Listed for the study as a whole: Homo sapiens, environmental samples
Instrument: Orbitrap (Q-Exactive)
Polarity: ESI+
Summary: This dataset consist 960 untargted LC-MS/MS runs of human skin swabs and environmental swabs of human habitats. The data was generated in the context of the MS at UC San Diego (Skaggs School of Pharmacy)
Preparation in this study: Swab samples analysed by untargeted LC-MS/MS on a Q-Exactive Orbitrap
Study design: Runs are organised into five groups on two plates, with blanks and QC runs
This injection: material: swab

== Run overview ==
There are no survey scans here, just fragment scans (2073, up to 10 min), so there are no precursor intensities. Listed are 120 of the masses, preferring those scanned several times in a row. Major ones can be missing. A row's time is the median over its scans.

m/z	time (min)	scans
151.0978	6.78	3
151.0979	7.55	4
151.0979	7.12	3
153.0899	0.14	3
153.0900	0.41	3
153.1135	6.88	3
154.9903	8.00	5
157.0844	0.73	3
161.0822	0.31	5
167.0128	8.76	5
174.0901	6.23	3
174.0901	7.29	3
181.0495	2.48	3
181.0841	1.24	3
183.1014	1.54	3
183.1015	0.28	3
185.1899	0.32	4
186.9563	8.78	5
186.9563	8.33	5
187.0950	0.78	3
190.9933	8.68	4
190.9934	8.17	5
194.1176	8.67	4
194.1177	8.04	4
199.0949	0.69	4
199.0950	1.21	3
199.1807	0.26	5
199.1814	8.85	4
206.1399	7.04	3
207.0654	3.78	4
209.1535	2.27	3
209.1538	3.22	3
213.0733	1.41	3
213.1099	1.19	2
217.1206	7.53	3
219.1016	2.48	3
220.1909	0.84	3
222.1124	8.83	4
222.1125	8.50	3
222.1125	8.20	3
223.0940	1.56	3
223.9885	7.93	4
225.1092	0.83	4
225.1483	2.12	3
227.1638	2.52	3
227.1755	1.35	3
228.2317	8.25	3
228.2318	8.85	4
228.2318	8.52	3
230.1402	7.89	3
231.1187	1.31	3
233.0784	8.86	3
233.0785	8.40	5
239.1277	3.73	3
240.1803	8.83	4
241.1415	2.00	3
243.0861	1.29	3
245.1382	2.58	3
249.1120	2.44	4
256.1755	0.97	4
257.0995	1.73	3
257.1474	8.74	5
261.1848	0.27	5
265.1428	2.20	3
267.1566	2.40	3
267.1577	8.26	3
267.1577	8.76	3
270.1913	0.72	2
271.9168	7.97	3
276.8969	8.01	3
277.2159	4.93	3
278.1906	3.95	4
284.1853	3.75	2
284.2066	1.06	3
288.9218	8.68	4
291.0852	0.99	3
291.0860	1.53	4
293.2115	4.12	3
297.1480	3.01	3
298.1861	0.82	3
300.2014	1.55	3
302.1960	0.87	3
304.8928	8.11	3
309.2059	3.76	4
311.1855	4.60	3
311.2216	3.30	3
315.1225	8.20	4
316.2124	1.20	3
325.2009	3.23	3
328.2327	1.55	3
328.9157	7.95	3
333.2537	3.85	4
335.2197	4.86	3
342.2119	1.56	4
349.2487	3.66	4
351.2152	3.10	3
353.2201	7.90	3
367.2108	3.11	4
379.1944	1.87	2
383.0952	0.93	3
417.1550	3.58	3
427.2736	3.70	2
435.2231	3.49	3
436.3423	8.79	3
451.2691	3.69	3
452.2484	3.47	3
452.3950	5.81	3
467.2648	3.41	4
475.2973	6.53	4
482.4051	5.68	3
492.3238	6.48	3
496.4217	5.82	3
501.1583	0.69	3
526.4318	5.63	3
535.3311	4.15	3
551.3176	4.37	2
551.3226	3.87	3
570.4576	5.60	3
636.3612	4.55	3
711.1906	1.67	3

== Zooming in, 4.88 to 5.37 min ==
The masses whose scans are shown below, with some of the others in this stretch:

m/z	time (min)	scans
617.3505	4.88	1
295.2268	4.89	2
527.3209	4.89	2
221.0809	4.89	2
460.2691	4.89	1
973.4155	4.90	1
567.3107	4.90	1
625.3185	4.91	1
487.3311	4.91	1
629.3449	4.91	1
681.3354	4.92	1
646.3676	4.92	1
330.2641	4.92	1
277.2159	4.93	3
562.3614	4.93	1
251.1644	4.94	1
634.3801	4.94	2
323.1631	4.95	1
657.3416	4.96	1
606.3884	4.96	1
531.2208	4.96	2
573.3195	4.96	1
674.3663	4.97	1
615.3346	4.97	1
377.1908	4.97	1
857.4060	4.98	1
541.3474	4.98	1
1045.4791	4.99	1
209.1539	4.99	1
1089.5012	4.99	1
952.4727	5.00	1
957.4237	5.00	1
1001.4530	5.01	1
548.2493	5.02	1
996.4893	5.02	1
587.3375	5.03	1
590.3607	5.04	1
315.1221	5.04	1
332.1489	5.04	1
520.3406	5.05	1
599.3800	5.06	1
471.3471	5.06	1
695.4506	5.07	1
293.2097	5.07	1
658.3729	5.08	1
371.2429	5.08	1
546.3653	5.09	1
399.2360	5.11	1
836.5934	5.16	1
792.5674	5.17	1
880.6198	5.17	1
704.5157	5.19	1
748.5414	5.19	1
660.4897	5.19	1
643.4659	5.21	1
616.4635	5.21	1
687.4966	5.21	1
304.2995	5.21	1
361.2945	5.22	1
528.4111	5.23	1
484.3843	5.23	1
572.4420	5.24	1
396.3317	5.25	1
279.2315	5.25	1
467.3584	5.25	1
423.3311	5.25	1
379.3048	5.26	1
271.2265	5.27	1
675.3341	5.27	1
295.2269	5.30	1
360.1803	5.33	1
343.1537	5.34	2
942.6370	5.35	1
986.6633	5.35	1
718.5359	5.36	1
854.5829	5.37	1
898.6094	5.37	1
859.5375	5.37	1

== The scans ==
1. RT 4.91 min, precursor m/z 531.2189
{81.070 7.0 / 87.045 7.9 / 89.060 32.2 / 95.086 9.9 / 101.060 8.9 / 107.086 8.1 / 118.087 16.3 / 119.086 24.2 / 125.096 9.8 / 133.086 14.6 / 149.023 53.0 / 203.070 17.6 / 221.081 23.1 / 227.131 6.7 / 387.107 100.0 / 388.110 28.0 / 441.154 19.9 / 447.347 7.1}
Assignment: Tentative formulas, best first: C23H35N2O12+, score 0.58. Under C23H35N2O12+: fragment formulas: 387.107 C20H19O8+, 221.081 C12H13O4+, 203.070 C12H11O3+, 149.023 C8H5O3+, 125.096 C8H13O+, 119.086 C9H11+, 118.087 C5H12NO2+, 107.086 C8H11+, 101.060 C5H9O2+, 95.086 C7H11+, 89.060 C4H9O2+, 87.045 C4H7O2+, 81.070 C6H9+.

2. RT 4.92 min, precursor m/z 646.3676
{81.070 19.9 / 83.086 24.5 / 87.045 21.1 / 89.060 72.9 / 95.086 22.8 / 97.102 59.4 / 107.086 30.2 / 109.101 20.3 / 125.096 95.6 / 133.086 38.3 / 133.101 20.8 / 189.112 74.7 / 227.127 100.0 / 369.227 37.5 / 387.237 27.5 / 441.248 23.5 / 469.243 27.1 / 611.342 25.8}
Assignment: Small ions: 109.101 C8H13+, 107.086 C8H11+, 97.102 C7H13+, 95.086 C7H11+, 89.060 C4H9O2+, 87.045 C4H7O2+, 83.086 C6H11+, 81.070 C6H9+. Possible markers: 89.060 (polyethylene glycol unit).

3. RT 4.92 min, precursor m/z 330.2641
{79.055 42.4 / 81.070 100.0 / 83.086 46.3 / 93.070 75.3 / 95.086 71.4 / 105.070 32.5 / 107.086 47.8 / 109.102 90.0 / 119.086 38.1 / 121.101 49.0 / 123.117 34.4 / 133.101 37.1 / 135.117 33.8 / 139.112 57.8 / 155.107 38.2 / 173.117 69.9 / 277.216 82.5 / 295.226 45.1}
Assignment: Likely formula C18H32O4 ([M+NH4]+, ion C18H36NO4+). (p = 0.97).
Assigned peaks:
295.226: C18H31O3+ (H2O + NH3 lost)
277.216: C18H29O2+ (2 H2O + NH3 lost)
173.117: C9H17O3+
155.107: C9H15O2+
139.112: C9H15O+
135.117: C10H15+
123.117: C9H15+
121.101: C9H13+
119.086: C9H11+
109.102: C8H13+
107.086: C8H11+
105.070: C8H9+
95.086: C7H11+
93.070: C7H9+
83.086: C6H11+
81.070: C6H9+
79.055: C6H7+

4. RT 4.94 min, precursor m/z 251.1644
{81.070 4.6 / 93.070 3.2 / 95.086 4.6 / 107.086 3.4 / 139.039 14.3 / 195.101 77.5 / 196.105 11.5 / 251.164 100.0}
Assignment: The ion is C15H23O3+. (p = 1.00). Likely class: Benzene and substituted derivatives.
Assigned peaks:
251.164: C15H23O3+ precursor
195.101: C11H15O3+ (C4H8 lost)
139.039: C7H7O3+
107.086: C8H11+
95.086: C7H11+
93.070: C7H9+
81.070: C6H9+

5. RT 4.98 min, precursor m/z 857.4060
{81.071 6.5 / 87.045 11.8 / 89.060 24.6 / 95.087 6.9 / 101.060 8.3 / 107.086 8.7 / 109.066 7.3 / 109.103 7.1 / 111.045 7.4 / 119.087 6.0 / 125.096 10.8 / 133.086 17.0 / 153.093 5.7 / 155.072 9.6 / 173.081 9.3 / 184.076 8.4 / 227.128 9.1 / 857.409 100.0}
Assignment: Small ions: 125.096 C8H13O+, 107.086 C8H11+, 101.060 C5H9O2+, 89.060 C4H9O2+, 87.045 C4H7O2+. Possible markers: 89.060 (polyethylene glycol unit).

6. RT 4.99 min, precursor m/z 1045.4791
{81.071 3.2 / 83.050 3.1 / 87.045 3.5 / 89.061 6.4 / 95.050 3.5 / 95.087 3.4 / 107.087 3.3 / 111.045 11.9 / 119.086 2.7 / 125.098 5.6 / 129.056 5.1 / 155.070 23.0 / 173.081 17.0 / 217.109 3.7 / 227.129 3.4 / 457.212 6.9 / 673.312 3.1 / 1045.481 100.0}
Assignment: Small ions: 129.056 C6H9O3+, 119.086 C9H11+, 111.045 C6H7O2+, 87.045 C4H7O2+.

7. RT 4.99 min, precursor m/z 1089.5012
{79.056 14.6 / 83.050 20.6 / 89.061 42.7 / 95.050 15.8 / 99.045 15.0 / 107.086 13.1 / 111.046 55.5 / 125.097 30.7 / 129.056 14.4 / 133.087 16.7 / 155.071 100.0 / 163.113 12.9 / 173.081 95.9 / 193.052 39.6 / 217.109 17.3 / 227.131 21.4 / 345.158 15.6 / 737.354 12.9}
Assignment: Small ions: 155.071 C8H11O3+, 125.097 C8H13O+, 107.086 C8H11+.

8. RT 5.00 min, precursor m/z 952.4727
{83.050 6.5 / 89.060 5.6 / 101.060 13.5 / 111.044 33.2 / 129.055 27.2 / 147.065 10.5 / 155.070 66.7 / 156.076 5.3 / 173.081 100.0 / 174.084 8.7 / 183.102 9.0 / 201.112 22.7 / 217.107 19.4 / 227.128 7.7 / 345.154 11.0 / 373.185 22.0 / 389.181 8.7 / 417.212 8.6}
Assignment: Small ions: 129.055 C6H9O3+, 111.044 C6H7O2+, 101.060 C5H9O2+, 89.060 C4H9O2+, 83.050 C5H7O+.

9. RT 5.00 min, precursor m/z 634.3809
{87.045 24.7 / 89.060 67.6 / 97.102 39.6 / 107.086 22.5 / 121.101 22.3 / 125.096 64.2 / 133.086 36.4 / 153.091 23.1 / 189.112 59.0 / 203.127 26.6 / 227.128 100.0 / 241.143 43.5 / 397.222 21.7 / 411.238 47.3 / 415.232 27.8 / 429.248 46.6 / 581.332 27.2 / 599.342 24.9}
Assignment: Ion formula probably C31H56NO12+.
Assigned peaks:
599.342: C31H51O11+ (H2O + NH3 lost)
581.332: C31H49O10+ (2 H2O + NH3 lost)
429.248: C22H37O8+
415.232: C21H35O8+
411.238: C22H35O7+
397.222: C21H33O7+
241.143: C13H21O4+
227.128: C12H19O4+
203.127: C10H19O4+
189.112: C9H17O4+
153.091: C9H13O2+
125.096: C8H13O+
121.101: C9H13+
107.086: C8H11+
97.102: C7H13+
89.060: C4H9O2+
87.045: C4H7O2+

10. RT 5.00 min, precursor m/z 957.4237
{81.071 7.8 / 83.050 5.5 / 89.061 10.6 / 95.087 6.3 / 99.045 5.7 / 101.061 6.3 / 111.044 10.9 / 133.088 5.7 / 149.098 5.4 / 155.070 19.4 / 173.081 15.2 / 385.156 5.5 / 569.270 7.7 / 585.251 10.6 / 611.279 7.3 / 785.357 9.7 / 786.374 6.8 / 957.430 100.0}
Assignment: Small ions: 111.044 C6H7O2+.

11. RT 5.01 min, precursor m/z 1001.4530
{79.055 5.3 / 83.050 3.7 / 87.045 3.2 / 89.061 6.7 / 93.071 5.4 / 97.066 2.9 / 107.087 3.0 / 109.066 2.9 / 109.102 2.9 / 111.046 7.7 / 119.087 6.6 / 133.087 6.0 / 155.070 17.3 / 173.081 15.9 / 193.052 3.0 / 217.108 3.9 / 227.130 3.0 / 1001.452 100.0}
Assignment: Small ions: 93.071 C7H9+.

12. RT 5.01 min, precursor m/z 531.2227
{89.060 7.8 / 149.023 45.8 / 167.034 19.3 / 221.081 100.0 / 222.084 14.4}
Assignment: Ion formula probably C28H35O10+. (p = 0.75).
Assigned peaks:
221.081: C12H13O4+
167.034: C8H7O4+
149.023: C8H5O3+
89.060: C4H9O2+

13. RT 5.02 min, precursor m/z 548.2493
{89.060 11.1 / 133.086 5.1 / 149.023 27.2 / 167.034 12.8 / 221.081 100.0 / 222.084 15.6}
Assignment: Ion formula probably C28H38NO10+. This ion alone may not settle the call. (p = 0.72).
Assigned peaks:
221.081: C12H13O4+
167.034: C8H7O4+
149.023: C8H5O3+
89.060: C4H9O2+

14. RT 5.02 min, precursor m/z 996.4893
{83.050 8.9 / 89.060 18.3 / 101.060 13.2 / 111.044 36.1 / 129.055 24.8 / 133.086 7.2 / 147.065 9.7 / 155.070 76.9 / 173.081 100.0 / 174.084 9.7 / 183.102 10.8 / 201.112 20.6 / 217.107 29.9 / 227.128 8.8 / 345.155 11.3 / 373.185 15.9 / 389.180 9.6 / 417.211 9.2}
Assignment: Small ions: 129.055 C6H9O3+, 111.044 C6H7O2+, 101.060 C5H9O2+, 89.060 C4H9O2+, 83.050 C5H7O+. Possible markers: 89.060 (polyethylene glycol unit).

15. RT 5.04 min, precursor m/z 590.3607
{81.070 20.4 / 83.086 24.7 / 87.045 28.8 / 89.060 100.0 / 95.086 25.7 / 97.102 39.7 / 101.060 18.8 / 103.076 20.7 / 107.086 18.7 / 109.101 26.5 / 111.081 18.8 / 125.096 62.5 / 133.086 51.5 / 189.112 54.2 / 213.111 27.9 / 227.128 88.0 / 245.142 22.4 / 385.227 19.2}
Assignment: Small ions: 125.096 C8H13O+, 111.081 C7H11O+, 109.101 C8H13+, 107.086 C8H11+, 103.076 C5H11O2+, 101.060 C5H9O2+, 97.102 C7H13+, 95.086 C7H11+, 89.060 C4H9O2+, 87.045 C4H7O2+, 83.086 C6H11+, 81.070 C6H9+. Possible markers: 89.060 (polyethylene glycol unit).

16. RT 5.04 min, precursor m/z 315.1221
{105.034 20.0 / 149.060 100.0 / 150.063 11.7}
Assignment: [M+H]+ of C18H18O5; probably Diethylene glycol dibenzoate, O=C(OCCOCCOC(=O)c1ccccc1)c1ccccc1 or a near isomer. (p = 0.89).
Assigned peaks:
149.060: C9H9O2+
105.034: C7H5O+
Candidates for C18H18O5 [M+H]+, with the chance of each:
Diethylene glycol dibenzoate, O=C(OCCOCCOC(=O)c1ccccc1)c1ccccc1 0.42
none of these 0.58

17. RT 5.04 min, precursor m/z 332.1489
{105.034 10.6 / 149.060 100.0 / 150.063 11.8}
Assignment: Comes out with scan 16, and the two masses fit one molecule, C18H18O5, as [M+H]+ there and [M+NH4]+ here. [M+NH4]+ of C18H18O5: Diethylene glycol dibenzoate, O=C(OCCOCCOC(=O)c1ccccc1)c1ccccc1. (p = 0.97). Likely class: Benzene and substituted derivatives.
Assigned peaks:
149.060: C9H9O2+
105.034: C7H5O+ benzoyl
Candidates for C18H18O5 [M+NH4]+, with the chance of each:
Diethylene glycol dibenzoate, O=C(OCCOCCOC(=O)c1ccccc1)c1ccccc1 0.97
none of these 0.03

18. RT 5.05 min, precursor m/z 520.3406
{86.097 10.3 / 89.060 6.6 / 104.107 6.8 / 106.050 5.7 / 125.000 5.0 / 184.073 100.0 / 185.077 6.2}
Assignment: Level 3: LPC 18:2 | C26H50NO7P | [M+H]+.
Assigned peaks:
184.073: C5H15NO4P+
125.000: C2H6O4P+
106.050: C3H8NO3+
104.107: C5H14NO+
86.097: C5H12N+

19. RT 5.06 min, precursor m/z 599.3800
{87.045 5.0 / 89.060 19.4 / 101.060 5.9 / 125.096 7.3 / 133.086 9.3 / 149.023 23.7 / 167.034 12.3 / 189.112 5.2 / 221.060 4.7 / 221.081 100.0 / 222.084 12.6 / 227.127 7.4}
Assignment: Small ions: 125.096 C8H13O+, 101.060 C5H9O2+, 89.060 C4H9O2+. Possible markers: 89.060 (polyethylene glycol unit).

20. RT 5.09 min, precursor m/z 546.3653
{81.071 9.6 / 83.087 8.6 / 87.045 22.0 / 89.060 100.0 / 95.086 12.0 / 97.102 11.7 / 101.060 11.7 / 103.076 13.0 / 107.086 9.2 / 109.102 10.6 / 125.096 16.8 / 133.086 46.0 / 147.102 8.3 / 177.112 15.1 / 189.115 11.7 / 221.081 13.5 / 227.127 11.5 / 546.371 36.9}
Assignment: Tentative formulas, best first: C28H52NO9+, score 0.26. Small ions: 109.102 C8H13+, 107.086 C8H11+, 103.076 C5H11O2+, 101.060 C5H9O2+, 97.102 C7H13+, 95.086 C7H11+, 89.060 C4H9O2+, 87.045 C4H7O2+, 81.071 C6H9+. Possible markers: 89.060 (polyethylene glycol unit).

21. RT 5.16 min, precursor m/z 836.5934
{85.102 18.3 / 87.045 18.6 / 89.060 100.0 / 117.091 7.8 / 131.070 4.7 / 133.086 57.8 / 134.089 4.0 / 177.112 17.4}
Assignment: Likely formula C40H82O16 ([M+NH4]+, ion C40H86NO16+). (p = 0.99). Likely class: Organooxygen compounds.
Assigned peaks:
177.112: C8H17O4+
131.070: C6H11O3+
117.091: C6H13O2+
89.060: C4H9O2+
87.045: C4H7O2+
85.102: C6H13+
Candidates for C40H82O16 [M+NH4]+, with the chance of each:
CCCCCCCCCCOCCOCCOCCOCCOCCOCCOCCOCCOCCOCCOCCOCCOCCOCCOCCO 0.43
none of these 0.57

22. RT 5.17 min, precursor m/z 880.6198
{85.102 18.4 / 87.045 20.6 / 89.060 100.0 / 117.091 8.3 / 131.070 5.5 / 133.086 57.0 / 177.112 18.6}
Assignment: Likely formula C42H86O17 ([M+NH4]+, ion C42H90NO17+). (p = 0.95). Likely class: Organooxygen compounds.
Assigned peaks:
177.112: C8H17O4+
131.070: C6H11O3+
117.091: C6H13O2+
89.060: C4H9O2+
87.045: C4H7O2+
85.102: C6H13+

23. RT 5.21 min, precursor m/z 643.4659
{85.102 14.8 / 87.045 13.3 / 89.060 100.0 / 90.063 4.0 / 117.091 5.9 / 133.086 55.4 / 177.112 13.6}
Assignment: Likely formula C32H66O12 ([M+H]+, ion C32H67O12+). A better scan would help confirm this. (p = 0.76).
Assigned peaks:
177.112: C8H17O4+
117.091: C6H13O2+
89.060: C4H9O2+
87.045: C4H7O2+
85.102: C6H13+
Candidates for C32H66O12 [M+H]+, with the chance of each:
CCCCCCCCCCOCCOCCOCCOCCOCCOCCOCCOCCOCCOCCOCCO 0.32
CC(C)CCCCCCCOCCOCCOCCOCCOCCOCCOCCOCCOCCOCCOCCO 0.03
none of these 0.65

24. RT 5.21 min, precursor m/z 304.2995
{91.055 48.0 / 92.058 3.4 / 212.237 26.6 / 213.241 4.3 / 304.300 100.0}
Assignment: Benzododecinium, CCCCCCCCCCCC[N+](C)(C)Cc1ccccc1 or a close isomer (C21H38N, [M]+). (p = 0.96). Likely class: Benzene and substituted derivatives.
Assigned peaks:
304.300: C21H38N+ precursor
212.237: C14H30N+ (C7H8 lost)
91.055: C7H7+

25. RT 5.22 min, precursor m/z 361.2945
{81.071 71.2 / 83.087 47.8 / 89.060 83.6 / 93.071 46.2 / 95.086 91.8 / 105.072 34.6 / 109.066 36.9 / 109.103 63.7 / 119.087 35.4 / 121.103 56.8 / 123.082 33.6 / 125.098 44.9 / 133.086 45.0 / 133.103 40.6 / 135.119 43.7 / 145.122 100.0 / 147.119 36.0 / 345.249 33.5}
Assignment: Ion formula probably C20H41O5+.

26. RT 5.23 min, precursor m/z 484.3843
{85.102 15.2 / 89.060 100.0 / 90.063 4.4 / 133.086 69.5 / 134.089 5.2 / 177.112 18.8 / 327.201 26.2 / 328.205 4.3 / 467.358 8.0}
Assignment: [M+NH4]+ of C24H50O8; a weak lead is CCCCCCCCCCOCCOCCOCCOCCOCCOCCOCCO or something close to it. (p = 0.50). Likely class: Organooxygen compounds.
Assigned peaks:
467.358: C24H51O8+ (NH3 lost)
327.201: C14H31O8+
177.112: C8H17O4+
89.060: C4H9O2+
85.102: C6H13+

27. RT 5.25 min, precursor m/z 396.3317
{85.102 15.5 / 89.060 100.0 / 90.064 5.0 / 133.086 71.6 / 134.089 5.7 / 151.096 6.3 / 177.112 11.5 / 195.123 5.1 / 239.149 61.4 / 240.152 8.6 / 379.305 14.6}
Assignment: Likely formula C20H42O6 ([M+NH4]+, ion C20H46NO6+). (p = 0.95). Likely class: Organooxygen compounds.
Assigned peaks:
379.305: C20H43O6+ (NH3 lost)
239.149: C10H23O6+
195.123: C8H19O5+
177.112: C8H17O4+
151.096: C6H15O4+
89.060: C4H9O2+
85.102: C6H13+
Candidates for C20H42O6 [M+NH4]+, with the chance of each:
2-[2-[2-[2-(2-decoxyethoxy)ethoxy]ethoxy]ethoxy]ethanol, CCCCCCCCCCOCCOCCOCCOCCOCCO 0.52
CCCCC(C)CCCCOCCOCCOCCOCCOCCO 0.06
CCCCCCC(C)CCOCCOCCOCCOCCOCCO 0.05
CC(C)CCCCCCCOCCOCCOCCOCCOCCO 0.04
CCCCCC(C)CCCOCCOCCOCCOCCOCCO 0.04
none of these 0.29

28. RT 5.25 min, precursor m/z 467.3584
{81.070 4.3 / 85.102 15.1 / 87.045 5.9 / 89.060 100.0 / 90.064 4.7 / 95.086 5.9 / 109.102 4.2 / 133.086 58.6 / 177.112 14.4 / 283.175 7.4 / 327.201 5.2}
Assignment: Elutes with scan 26, and together they fit one molecule, C24H50O8, as [M+NH4]+ there and [M+H]+ here. The ion is then C24H51O8+.
Assigned peaks:
327.201: C14H31O8+
283.175: C12H27O7+
177.112: C8H17O4+
109.102: C8H13+
95.086: C7H11+
89.060: C4H9O2+
87.045: C4H7O2+
85.102: C6H13+
81.070: C6H9+
Candidates for C24H50O8 [M+H]+, with the chance of each:
CCCCCCCCCCOCCOCCOCCOCCOCCOCCOCCO 0.47
none of these 0.53

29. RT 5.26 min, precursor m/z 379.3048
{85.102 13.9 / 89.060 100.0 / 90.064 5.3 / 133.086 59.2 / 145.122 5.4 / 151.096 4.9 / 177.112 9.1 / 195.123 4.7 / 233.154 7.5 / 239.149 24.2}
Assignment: Elutes with scan 27, and the two masses fit one molecule, C20H42O6, as [M+NH4]+ there and [M+H]+ here. [M+H]+ of C20H42O6; a weak lead is 2-[2-[2-[2-(2-decoxyethoxy)ethoxy]ethoxy]ethoxy]ethanol, CCCCCCCCCCOCCOCCOCCOCCOCCO or something close to it. (p = 0.62). Likely class: Organooxygen compounds.
Assigned peaks:
239.149: C10H23O6+
195.123: C8H19O5+
177.112: C8H17O4+
151.096: C6H15O4+
145.122: C8H17O2+
89.060: C4H9O2+
85.102: C6H13+

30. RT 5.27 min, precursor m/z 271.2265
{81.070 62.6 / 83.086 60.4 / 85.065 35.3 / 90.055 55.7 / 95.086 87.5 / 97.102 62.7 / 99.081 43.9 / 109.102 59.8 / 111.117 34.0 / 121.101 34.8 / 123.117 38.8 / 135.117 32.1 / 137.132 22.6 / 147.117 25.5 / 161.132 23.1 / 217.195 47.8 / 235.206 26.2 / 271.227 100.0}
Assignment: Likely formula C16H30O3 ([M+H]+, ion C16H31O3+). (p = 0.92).
Assigned peaks:
271.227: C16H31O3+ precursor
235.206: C16H27O+ (2 H2O lost)
217.195: C16H25+ (3 H2O lost)
147.117: C11H15+
137.132: C10H17+
135.117: C10H15+
123.117: C9H15+
121.101: C9H13+
111.117: C8H15+
109.102: C8H13+
99.081: C6H11O+
97.102: C7H13+
95.086: C7H11+
85.065: C5H9O+
83.086: C6H11+
81.070: C6H9+

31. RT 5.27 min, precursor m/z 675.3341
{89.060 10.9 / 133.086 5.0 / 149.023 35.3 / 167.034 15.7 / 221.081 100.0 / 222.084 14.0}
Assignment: Tentative formulas, best first: C31H51N2O14+, score 0.10. Small ions: 89.060 C4H9O2+.

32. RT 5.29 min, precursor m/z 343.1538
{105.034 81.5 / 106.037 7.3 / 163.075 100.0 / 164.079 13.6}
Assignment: Tentatively Di(propylene glycol) dibenzoate, CC(COCC(C)OC(=O)c1ccccc1)OC(=O)c1ccccc1 (C20H22O5, [M+H]+). (p = 0.61).
Assigned peaks:
163.075: C10H11O2+
105.034: C7H5O+
Candidates for C20H22O5 [M+H]+, with the chance of each:
Di(propylene glycol) dibenzoate, CC(COCC(C)OC(=O)c1ccccc1)OC(=O)c1ccccc1 0.61
2-(2-benzoyloxypropoxy)propyl benzoate, CC(COC(=O)c1ccccc1)OCC(C)OC(=O)c1ccccc1 0.11
3-(3-benzoyloxypropoxy)propyl benzoate, O=C(OCCCOCCCOC(=O)c1ccccc1)c1ccccc1 0.10
2-(1-benzoyloxypropan-2-yloxy)propyl benzoate, CC(COC(=O)c1ccccc1)OC(C)COC(=O)c1ccccc1 0.09
none of these 0.09

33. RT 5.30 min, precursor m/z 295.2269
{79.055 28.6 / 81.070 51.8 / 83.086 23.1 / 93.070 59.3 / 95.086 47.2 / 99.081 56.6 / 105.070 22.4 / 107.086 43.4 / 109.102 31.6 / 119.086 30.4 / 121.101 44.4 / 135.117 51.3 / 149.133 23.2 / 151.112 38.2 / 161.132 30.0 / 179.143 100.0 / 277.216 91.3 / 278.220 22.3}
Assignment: FA 18:3;O, C18H30O3, [M+H]+ (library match). Only the carbons, unsaturation and extra oxygens of the chain are known.
Assigned peaks:
277.216: C18H29O2+ (H2O lost)
179.143: C12H19O+
161.132: C12H17+
151.112: C10H15O+
149.133: C11H17+
135.117: C10H15+
121.101: C9H13+
119.086: C9H11+
109.102: C8H13+
107.086: C8H11+
105.070: C8H9+
99.081: C6H11O+
95.086: C7H11+
93.070: C7H9+
83.086: C6H11+
81.070: C6H9+
79.055: C6H7+

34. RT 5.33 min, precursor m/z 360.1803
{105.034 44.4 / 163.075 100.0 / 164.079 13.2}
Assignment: Comes out with scan 32, and together they fit one molecule, C20H22O5, as [M+H]+ there and [M+NH4]+ here. Tentatively Di(propylene glycol) dibenzoate, CC(COCC(C)OC(=O)c1ccccc1)OC(=O)c1ccccc1 (C20H22O5, [M+NH4]+). (p = 0.63). Likely class: Benzene and substituted derivatives.
Assigned peaks:
163.075: C10H11O2+
105.034: C7H5O+
Candidates for C20H22O5 [M+NH4]+, with the chance of each:
Di(propylene glycol) dibenzoate, CC(COCC(C)OC(=O)c1ccccc1)OC(=O)c1ccccc1 0.63
2-(2-benzoyloxypropoxy)propyl benzoate, CC(COC(=O)c1ccccc1)OCC(C)OC(=O)c1ccccc1 0.14
2-(1-benzoyloxypropan-2-yloxy)propyl benzoate, CC(COC(=O)c1ccccc1)OC(C)COC(=O)c1ccccc1 0.06
3-(3-benzoyloxypropoxy)propyl benzoate, O=C(OCCCOCCCOC(=O)c1ccccc1)c1ccccc1 0.04
none of these 0.13

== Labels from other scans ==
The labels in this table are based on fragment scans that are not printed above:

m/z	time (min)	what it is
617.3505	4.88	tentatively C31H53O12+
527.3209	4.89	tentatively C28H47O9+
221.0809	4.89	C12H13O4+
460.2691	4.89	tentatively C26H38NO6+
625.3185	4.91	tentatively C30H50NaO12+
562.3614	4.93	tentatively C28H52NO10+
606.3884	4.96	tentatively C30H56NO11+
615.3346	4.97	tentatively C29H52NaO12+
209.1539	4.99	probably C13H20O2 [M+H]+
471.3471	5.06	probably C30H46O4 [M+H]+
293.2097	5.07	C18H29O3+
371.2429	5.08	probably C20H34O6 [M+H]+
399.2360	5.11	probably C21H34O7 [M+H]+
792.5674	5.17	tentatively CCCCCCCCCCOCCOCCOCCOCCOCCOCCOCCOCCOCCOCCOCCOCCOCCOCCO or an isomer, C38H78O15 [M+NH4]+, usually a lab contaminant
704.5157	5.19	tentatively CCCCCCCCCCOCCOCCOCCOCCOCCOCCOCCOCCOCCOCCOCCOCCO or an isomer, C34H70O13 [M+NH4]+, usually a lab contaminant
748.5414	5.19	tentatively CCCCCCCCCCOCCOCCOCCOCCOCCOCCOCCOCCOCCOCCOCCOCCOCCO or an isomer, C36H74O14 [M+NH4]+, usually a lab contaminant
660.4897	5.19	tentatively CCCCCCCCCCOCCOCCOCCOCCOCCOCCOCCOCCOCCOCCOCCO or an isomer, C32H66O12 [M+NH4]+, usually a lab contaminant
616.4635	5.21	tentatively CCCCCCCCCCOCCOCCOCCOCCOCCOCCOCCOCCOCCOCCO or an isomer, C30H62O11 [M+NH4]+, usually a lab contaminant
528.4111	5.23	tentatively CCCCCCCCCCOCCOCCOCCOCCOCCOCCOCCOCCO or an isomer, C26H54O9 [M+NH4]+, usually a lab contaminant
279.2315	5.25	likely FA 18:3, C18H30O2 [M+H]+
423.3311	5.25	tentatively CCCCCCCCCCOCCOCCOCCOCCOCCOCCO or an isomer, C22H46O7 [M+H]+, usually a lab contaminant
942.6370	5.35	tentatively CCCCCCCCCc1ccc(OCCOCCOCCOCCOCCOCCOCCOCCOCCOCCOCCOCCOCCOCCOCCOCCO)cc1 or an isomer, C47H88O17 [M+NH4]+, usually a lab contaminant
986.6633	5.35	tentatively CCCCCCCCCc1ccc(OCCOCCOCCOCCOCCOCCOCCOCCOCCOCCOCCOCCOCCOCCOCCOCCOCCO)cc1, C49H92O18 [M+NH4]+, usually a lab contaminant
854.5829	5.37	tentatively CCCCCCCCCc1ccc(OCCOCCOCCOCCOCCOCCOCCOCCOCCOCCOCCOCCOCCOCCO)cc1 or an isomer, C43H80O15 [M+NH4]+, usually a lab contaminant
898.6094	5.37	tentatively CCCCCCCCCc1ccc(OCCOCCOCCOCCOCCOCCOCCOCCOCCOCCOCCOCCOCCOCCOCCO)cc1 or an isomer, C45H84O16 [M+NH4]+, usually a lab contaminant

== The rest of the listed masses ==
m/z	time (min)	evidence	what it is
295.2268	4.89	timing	probably [M+H-H2O]+ of the molecule that gives 330.2641 (C18H32O4)
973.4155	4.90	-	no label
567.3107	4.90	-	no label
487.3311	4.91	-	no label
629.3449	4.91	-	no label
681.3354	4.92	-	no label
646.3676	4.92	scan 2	no label
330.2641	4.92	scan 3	probably C18H32O4 [M+NH4]+
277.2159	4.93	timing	probably [M+H-2H2O]+ of the molecule that gives 330.2641 (C18H32O4)
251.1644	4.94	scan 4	C15H23O3+
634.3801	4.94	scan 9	tentatively C31H56NO12+
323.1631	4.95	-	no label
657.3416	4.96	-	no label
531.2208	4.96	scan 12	tentatively C28H35O10+
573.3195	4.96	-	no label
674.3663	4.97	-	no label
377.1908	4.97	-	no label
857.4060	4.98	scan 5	no label
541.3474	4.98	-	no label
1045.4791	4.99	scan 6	no label
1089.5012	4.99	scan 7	no label
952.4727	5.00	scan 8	no label
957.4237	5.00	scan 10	no label
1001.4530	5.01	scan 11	no label
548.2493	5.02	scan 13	tentatively C28H38NO10+
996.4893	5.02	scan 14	no label
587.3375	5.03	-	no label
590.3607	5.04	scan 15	no label
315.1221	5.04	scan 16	likely Diethylene glycol dibenzoate or an isomer, C18H18O5 [M+H]+, usually a lab contaminant
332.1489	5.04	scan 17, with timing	probably [M+NH4]+ of the molecule that gives 315.1221 (likely Diethylene glycol dibenzoate or an isomer), usually a lab contaminant
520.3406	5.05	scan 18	LPC 18:2, C26H50NO7P [M+H]+
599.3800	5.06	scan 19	no label
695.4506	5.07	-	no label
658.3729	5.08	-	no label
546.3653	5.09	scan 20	no label
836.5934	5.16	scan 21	probably C40H82O16 [M+NH4]+, in a PEG-type series, so probably a contaminant
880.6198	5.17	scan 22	probably C42H86O17 [M+NH4]+, in a PEG-type series, so probably a contaminant
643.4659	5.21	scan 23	probably C32H66O12 [M+H]+
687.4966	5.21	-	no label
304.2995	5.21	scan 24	Benzododecinium or an isomer, C21H38N [M]+, usually a lab contaminant
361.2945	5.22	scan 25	tentatively C20H41O5+
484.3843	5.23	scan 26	tentatively CCCCCCCCCCOCCOCCOCCOCCOCCOCCOCCO or an isomer, C24H50O8 [M+NH4]+, usually a lab contaminant
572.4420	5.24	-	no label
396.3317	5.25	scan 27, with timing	probably [M+NH4]+ of the molecule that gives 379.3048 (C20H42O6), usually a lab contaminant
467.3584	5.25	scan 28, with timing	probably [M+H]+ of the molecule that gives 484.3843 (tentatively CCCCCCCCCCOCCOCCOCCOCCOCCOCCOCCO or an isomer), usually a lab contaminant
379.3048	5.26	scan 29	tentatively 2-[2-[2-[2-(2-decoxyethoxy)ethoxy]ethoxy]ethoxy]ethanol or an isomer, C20H42O6 [M+H]+, usually a lab contaminant
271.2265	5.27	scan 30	probably C16H30O3 [M+H]+
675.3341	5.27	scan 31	no label
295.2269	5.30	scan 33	putatively FA 18:3;O, C18H30O3 [M+H]+
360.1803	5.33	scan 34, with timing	probably [M+NH4]+ of the molecule that gives 343.1537 (tentatively Di(propylene glycol) dibenzoate), usually a lab contaminant
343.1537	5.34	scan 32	tentatively Di(propylene glycol) dibenzoate, C20H22O5 [M+H]+, usually a lab contaminant
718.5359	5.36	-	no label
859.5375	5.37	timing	probably [M+Na]+ of the molecule that gives 854.5829 (C43H80O15), usually a lab contaminant

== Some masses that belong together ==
- At 4.92 min, 3 masses probably come from one molecule, C18H32O4: 330.2641 [M+NH4]+, 295.2268 [M+H-H2O]+ and 277.2159 [M+H-2H2O]+.
- At 5.04 min, 2 masses probably come from one molecule, likely Diethylene glycol dibenzoate or an isomer (C18H18O5), usually a lab contaminant: 315.1221 [M+H]+ and 332.1489 [M+NH4]+.
- At 5.23 min, 2 masses probably come from one molecule, tentatively CCCCCCCCCCOCCOCCOCCOCCOCCOCCOCCO or an isomer (C24H50O8), usually a lab contaminant: 484.3843 [M+NH4]+ and 467.3584 [M+H]+.
- At 5.26 min, 2 masses probably come from one molecule, tentatively 2-[2-[2-[2-(2-decoxyethoxy)ethoxy]ethoxy]ethoxy]ethanol or an isomer (C20H42O6), usually a lab contaminant: 379.3048 [M+H]+ and 396.3317 [M+NH4]+.
- At 5.34 min, 2 masses probably come from one molecule, tentatively Di(propylene glycol) dibenzoate (C20H22O5), usually a lab contaminant: 343.1537 [M+H]+ and 360.1803 [M+NH4]+.
- At 5.37 min, 2 masses probably come from one molecule, tentatively CCCCCCCCCc1ccc(OCCOCCOCCOCCOCCOCCOCCOCCOCCOCCOCCOCCOCCOCCO)cc1 or an isomer (C43H80O15), usually a lab contaminant: 854.5829 [M+NH4]+ and 859.5375 [M+Na]+.